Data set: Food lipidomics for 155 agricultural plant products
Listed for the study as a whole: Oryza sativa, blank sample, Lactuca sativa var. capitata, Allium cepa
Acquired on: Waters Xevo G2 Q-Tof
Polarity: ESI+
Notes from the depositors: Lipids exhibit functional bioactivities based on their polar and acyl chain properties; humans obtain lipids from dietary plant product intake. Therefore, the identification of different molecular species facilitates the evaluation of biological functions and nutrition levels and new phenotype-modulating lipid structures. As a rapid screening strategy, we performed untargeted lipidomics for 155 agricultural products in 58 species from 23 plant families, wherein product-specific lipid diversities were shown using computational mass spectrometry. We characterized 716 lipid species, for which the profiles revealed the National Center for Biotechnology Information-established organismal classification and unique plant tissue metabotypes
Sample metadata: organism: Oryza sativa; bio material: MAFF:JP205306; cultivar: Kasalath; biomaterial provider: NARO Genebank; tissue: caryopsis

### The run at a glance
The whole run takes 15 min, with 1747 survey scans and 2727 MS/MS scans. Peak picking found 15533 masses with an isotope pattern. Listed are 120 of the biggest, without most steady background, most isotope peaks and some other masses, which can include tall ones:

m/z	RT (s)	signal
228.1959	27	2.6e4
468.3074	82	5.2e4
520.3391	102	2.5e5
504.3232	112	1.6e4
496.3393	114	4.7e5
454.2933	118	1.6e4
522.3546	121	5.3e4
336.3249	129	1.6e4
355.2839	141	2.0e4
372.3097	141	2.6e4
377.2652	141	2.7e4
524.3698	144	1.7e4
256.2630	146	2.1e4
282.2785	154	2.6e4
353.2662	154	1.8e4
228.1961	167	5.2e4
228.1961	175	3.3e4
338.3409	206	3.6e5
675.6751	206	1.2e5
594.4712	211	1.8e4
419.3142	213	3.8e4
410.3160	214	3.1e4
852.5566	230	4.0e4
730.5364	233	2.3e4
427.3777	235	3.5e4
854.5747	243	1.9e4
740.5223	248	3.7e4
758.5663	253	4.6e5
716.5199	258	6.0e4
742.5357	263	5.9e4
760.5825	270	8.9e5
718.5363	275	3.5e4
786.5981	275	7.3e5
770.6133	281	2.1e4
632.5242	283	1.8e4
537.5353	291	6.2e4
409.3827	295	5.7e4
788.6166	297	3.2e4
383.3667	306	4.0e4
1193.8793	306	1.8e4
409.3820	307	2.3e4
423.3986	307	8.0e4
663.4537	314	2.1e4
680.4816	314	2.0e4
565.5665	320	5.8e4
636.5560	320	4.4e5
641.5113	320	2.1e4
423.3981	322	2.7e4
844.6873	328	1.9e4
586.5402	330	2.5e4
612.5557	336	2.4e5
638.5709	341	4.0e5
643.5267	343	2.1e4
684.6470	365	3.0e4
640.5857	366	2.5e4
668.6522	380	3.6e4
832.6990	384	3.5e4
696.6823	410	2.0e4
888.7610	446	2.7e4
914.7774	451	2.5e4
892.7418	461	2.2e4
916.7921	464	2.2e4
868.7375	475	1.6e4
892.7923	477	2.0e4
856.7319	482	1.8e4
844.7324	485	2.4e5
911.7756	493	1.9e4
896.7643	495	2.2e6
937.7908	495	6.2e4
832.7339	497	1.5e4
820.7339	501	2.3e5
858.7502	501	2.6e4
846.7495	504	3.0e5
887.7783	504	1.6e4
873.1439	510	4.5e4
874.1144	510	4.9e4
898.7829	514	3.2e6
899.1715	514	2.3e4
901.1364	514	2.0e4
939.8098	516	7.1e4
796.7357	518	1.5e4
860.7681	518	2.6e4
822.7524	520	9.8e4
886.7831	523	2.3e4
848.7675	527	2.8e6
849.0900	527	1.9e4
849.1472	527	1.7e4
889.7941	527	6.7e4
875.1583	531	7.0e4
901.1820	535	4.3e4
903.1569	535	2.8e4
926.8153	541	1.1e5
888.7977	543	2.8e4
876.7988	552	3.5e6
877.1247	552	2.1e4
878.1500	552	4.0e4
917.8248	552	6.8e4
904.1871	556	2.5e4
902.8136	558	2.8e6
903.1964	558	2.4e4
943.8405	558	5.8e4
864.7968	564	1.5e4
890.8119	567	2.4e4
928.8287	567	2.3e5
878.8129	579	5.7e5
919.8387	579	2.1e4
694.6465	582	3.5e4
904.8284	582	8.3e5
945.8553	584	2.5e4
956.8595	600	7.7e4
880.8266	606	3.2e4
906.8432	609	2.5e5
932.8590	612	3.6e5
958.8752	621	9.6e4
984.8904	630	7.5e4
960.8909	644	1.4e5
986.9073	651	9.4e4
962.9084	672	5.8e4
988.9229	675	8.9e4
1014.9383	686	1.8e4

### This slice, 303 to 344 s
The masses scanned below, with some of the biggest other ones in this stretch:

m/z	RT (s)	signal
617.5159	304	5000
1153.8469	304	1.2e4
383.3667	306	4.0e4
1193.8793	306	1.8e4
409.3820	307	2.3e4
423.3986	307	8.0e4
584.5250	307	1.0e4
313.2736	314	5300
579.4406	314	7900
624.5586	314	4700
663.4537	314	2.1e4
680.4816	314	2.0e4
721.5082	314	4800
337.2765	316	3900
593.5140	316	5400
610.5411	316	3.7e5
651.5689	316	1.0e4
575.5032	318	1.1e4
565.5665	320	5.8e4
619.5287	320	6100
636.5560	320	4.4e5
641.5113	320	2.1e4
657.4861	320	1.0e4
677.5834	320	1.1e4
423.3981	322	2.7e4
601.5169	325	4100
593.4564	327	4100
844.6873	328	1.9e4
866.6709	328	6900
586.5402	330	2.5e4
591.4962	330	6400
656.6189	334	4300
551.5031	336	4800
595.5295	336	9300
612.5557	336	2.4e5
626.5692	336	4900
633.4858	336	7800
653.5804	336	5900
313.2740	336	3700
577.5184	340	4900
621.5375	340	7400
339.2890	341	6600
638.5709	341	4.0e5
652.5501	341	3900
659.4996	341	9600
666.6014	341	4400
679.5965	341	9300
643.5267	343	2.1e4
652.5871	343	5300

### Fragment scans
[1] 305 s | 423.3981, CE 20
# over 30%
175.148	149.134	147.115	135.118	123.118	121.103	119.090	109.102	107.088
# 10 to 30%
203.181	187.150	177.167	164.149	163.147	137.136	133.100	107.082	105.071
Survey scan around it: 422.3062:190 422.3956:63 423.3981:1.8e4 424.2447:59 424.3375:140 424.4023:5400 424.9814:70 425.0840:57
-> Best ion formula, uncertain: C31H51+. A better scan would help confirm this. Much of the strong signal is not assigned to this ion.

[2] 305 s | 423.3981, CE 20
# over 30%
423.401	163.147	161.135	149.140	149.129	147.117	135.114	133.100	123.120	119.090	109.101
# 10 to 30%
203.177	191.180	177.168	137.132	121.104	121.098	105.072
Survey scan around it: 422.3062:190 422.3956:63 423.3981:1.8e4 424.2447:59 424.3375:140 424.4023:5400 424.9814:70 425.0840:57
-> Best ion formula, uncertain: C31H51+. A better scan would help confirm this. Much of the strong signal is not assigned to this ion.

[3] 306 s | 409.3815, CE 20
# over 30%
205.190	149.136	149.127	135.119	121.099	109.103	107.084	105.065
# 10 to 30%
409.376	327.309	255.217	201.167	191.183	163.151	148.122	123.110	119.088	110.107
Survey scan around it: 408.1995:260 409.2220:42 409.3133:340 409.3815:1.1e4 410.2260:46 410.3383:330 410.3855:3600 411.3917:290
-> Best ion formula, uncertain: C30H49+. A better scan would help confirm this. Much of the strong signal is not assigned to this ion.

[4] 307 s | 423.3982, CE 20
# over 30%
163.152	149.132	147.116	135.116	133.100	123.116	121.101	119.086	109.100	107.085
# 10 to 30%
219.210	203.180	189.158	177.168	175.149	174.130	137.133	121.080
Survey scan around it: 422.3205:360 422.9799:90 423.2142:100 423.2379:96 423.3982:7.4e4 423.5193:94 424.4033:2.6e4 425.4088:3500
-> Best ion formula, uncertain: C31H51+. A better scan would help confirm this.
Assigned peaks: 107.085 = C8H11+; 109.100 = C8H13+; 119.086 = C9H11+; 121.101 = C9H13+; 123.116 = C9H15+; 135.116 = C10H15+; 137.133 = C10H17+; 147.116 = C11H15+; 149.132 = C11H17+; 175.149 = C13H19+; 203.180 = C15H23+; 219.210 = C16H27+

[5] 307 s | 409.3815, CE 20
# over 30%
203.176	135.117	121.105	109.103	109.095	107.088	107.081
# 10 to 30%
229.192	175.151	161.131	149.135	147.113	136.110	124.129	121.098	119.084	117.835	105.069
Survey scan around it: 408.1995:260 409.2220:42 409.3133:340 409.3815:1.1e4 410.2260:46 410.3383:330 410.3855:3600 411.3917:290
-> Best ion formula, uncertain: C30H49+. Much of the strong signal is not assigned to this ion.

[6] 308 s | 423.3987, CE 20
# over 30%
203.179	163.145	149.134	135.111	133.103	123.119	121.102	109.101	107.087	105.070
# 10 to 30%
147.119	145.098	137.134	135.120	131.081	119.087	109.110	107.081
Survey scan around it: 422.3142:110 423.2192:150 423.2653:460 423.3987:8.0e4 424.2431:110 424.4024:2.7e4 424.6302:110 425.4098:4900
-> Best ion formula, uncertain: C31H51+. A better scan would help confirm this. Much of the strong signal is not assigned to this ion.

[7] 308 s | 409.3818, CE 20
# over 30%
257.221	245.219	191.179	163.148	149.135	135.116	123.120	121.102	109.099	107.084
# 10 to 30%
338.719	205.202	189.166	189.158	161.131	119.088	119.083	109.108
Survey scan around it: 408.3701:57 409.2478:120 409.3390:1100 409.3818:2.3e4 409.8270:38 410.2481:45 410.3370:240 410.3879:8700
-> Ion formula C30H49+; adduct and structure open. Much of the strong signal is not assigned to this ion.

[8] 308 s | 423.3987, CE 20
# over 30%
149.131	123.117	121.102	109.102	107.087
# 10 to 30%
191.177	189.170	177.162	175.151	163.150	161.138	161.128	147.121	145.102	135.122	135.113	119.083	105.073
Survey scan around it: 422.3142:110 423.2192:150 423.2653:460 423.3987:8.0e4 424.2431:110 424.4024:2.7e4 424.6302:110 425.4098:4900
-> Best ion formula, uncertain: C31H51+. A better scan would help confirm this.

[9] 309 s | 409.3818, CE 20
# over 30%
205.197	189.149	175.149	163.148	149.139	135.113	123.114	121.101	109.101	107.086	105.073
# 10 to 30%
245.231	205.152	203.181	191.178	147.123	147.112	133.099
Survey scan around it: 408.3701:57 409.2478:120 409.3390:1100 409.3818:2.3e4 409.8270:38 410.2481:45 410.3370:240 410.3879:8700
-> Ion formula C30H49+; adduct and structure open. A better scan would help confirm this. Much of the strong signal is not assigned to this ion.

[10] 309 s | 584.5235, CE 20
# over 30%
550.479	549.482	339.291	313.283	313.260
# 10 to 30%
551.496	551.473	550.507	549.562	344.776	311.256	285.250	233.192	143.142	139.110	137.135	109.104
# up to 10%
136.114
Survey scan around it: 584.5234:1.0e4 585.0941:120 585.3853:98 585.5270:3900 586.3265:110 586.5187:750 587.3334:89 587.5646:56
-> Ion formula C35H70NO5+; adduct and structure open. A better scan would help confirm this.

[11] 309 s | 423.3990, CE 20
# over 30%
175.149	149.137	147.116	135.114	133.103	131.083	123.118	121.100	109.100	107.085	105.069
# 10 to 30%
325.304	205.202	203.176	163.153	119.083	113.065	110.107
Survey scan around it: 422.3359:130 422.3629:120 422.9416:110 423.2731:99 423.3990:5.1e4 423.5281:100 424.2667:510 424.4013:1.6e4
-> Best ion formula, uncertain: C31H51+. A better scan would help confirm this. Much of the strong signal is not assigned to this ion.

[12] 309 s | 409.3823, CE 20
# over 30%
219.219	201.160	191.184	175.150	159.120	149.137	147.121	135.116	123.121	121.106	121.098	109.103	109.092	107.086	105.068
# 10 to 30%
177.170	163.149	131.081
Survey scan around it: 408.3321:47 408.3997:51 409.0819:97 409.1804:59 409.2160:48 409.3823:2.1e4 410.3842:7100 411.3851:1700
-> Best ion formula, uncertain: C30H49+. Possibly formed in the source. Much of the strong signal is not assigned to this ion.

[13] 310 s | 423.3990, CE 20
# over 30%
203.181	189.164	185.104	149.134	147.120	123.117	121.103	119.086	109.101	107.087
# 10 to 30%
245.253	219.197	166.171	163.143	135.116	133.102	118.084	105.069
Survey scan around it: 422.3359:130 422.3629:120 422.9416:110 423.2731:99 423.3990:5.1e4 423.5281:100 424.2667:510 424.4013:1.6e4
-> Best ion formula, uncertain: C31H51+. A better scan would help confirm this.

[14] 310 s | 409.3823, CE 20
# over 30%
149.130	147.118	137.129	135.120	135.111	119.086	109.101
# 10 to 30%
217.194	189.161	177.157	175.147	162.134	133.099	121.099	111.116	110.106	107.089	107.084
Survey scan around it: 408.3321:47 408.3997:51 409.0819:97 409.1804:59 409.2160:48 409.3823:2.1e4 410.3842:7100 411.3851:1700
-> Ion formula C30H49+; adduct and structure open. Possibly formed in the source. Much of the strong signal is not assigned to this ion.

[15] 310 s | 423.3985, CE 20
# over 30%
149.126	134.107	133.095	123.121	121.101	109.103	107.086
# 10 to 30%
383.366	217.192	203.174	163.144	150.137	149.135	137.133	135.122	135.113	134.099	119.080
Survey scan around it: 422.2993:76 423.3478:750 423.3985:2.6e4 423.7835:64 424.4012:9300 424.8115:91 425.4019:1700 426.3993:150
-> Best ion formula, uncertain: C31H51+. Much of the strong signal is not assigned to this ion.

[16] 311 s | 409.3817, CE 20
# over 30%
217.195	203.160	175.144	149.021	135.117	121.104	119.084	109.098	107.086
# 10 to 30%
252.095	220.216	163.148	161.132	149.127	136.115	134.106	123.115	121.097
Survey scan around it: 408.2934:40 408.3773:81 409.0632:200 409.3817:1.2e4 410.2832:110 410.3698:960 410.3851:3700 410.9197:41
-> Ion formula C30H49+; adduct and structure open. Possibly formed in the source. Much of the strong signal is not assigned to this ion.

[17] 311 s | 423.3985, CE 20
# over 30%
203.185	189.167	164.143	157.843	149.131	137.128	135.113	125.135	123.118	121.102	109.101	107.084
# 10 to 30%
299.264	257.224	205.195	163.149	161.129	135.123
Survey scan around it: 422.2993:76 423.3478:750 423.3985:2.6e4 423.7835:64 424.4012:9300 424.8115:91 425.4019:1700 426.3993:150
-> Best ion formula, uncertain: C31H51+. Much of the strong signal is not assigned to this ion.

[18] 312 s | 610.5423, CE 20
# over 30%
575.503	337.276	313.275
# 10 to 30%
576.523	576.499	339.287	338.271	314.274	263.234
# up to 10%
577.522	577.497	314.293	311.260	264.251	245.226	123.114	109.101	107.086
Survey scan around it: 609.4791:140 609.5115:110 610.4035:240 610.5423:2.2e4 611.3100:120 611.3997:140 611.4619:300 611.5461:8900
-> Likely formula C37H68O5 ([M+NH4]+, ion C37H72NO5+). Class: Glycerolipids.
Assigned peaks: 107.086 = C8H11+; 109.101 = C8H13+; 245.226 = C18H29+; 311.260 = C19H35O3+; 313.275 = C19H37O3+; 337.276 = C21H37O3+; 338.271 = C20H36NO3+; 339.287 = C21H39O3+; 575.503 = C37H67O4+; 576.499 = C36H66NO4+

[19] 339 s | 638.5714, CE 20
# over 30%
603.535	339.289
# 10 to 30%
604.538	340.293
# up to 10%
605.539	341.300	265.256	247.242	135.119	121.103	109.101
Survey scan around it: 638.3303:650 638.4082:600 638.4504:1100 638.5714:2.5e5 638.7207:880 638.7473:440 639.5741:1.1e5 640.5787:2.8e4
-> Level 3: DG 18:1_18:1 | C39H72O5 | [M+NH4]+.
Assigned peaks: 109.101 = C8H13+; 339.289 = C21H39O3+; 603.535 = C39H71O4+

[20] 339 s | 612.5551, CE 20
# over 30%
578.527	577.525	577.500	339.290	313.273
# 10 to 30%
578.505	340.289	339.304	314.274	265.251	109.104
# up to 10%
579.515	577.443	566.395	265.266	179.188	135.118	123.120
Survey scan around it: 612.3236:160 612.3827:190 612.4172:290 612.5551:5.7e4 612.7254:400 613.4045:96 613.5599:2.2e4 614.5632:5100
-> diacylglycerol; DG 16:0_18:1; C37H70O5; [M+NH4]+.
Assigned peaks: 265.251 = C18H33O+; 313.273 = C19H37O3+; 339.290 = C21H39O3+

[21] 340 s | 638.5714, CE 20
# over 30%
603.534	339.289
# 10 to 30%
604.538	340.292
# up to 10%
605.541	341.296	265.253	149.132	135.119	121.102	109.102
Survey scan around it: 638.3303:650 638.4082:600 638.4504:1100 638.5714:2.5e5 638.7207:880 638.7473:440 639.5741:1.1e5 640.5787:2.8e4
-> Level 3: DG 18:1_18:1 | C39H72O5 | [M+NH4]+.
Assigned peaks: 265.253 = C18H33O+; 339.289 = C21H39O3+; 603.534 = C39H71O4+

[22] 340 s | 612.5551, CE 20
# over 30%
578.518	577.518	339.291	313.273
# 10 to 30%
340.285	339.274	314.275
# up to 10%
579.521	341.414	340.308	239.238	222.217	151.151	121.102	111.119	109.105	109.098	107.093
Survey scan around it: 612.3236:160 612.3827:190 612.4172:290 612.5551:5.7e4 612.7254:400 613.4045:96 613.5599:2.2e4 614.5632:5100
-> Ion formula C37H74NO5+; adduct and structure open. Class: Glycerolipids.
Assigned peaks: 121.102 = C9H13+; 239.238 = C16H31O+; 313.273 = C19H37O3+; 339.291 = C21H39O3+; 340.285 = C20H38NO3+; 577.518 = C37H69O4+

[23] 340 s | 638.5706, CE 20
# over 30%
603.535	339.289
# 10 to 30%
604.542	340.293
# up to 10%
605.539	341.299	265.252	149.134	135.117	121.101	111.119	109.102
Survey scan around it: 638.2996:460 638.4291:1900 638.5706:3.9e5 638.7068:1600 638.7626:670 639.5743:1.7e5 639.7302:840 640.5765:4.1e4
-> [M+NH4]+ of DG 18:1_18:1, C39H72O5 (rule-based lipid annotation).
Assigned peaks: 121.101 = C9H13+; 135.117 = C10H15+; 265.252 = C18H33O+; 339.289 = C21H39O3+; 603.535 = C39H71O4+; 604.542 = C39H72O4+•

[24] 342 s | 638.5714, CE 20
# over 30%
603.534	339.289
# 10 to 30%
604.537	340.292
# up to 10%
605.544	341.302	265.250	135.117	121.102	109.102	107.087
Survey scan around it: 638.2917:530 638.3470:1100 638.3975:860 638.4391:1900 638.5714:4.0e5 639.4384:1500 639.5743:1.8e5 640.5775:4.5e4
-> DG 18:1_18:1, C39H72O5, [M+NH4]+; diacylglycerol by its class-specific fragments.
Assigned peaks: 121.102 = C9H13+; 135.117 = C10H15+; 339.289 = C21H39O3+; 603.534 = C39H71O4+

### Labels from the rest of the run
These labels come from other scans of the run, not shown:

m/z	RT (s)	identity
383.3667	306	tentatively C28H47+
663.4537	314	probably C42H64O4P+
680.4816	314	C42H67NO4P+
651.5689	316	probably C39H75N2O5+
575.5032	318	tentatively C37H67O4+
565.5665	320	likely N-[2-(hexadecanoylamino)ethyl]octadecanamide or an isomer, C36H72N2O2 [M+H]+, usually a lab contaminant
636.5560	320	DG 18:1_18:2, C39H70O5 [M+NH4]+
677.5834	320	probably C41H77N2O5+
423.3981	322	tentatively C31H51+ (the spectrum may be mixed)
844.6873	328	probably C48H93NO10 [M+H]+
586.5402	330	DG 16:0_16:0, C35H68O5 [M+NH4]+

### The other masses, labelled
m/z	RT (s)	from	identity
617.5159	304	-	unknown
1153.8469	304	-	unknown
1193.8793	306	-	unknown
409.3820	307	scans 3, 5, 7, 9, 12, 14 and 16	tentatively C30H49+ (the spectrum may be mixed)
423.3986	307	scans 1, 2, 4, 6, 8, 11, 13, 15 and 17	tentatively C31H51+ (the spectrum may be mixed)
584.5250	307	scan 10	probably C35H70NO5+
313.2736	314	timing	probably an in-source fragment of the molecule that gives 610.5411 (C37H68O5)
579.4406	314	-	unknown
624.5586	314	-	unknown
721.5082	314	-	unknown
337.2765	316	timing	probably an in-source fragment of the molecule that gives 610.5411 (C37H68O5)
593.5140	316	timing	probably [M+H]+ of the molecule that gives 610.5411 (C37H68O5)
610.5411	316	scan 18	probably C37H68O5 [M+NH4]+
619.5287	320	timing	probably [M+H]+ of the molecule that gives 636.5560 (DG 18:1_18:2)
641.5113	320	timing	probably [M+Na]+ of the molecule that gives 636.5560 (DG 18:1_18:2)
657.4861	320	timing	probably [M+K]+ of the molecule that gives 636.5560 (DG 18:1_18:2)
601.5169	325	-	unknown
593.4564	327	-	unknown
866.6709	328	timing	probably [M+Na]+ of the molecule that gives 844.6873 (C48H93NO10)
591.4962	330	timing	probably [M+Na]+ of the molecule that gives 586.5402 (DG 16:0_16:0)
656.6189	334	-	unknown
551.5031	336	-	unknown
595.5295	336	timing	probably [M+H]+ of the molecule that gives 612.5557 (DG 16:0_18:1)
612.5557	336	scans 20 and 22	DG 16:0_18:1, C37H70O5 [M+NH4]+
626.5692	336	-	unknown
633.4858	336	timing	probably [M+K]+ of the molecule that gives 612.5557 (DG 16:0_18:1)
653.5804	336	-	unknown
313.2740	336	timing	probably an in-source fragment of the molecule that gives 612.5557 (DG 16:0_18:1)
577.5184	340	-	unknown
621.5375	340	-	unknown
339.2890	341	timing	probably an in-source fragment of the molecule that gives 638.5709 (DG 18:1_18:1)
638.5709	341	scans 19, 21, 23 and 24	DG 18:1_18:1, C39H72O5 [M+NH4]+
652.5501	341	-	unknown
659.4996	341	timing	probably [M+K]+ of the molecule that gives 638.5709 (DG 18:1_18:1)
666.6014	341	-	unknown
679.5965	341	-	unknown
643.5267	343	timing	probably [M+Na]+ of the molecule that gives 638.5709 (DG 18:1_18:1)
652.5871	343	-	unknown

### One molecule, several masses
- At 316 s, 4 masses probably come from one molecule, C37H68O5: 610.5411 [M+NH4]+, 593.5140 [M+H]+, 313.2736 fragment and 337.2765 fragment.
- At 320 s, 4 masses probably come from one molecule, DG 18:1_18:2 (C39H70O5): 636.5560 [M+NH4]+, 619.5287 [M+H]+, 641.5113 [M+Na]+ and 657.4861 [M+K]+.
- At 328 s, 2 masses probably come from one molecule, C48H93NO10: 844.6873 [M+H]+ and 866.6709 [M+Na]+.
- At 330 s, 2 masses probably come from one molecule, DG 16:0_16:0 (C35H68O5): 586.5402 [M+NH4]+ and 591.4962 [M+Na]+.
- At 336 s, 4 masses probably come from one molecule, DG 16:0_18:1 (C37H70O5): 612.5557 [M+NH4]+, 595.5295 [M+H]+, 633.4858 [M+K]+ and 313.2740 fragment.
- At 341 s, 4 masses probably come from one molecule, DG 18:1_18:1 (C39H72O5): 638.5709 [M+NH4]+, 643.5267 [M+Na]+, 659.4996 [M+K]+ and 339.2890 fragment.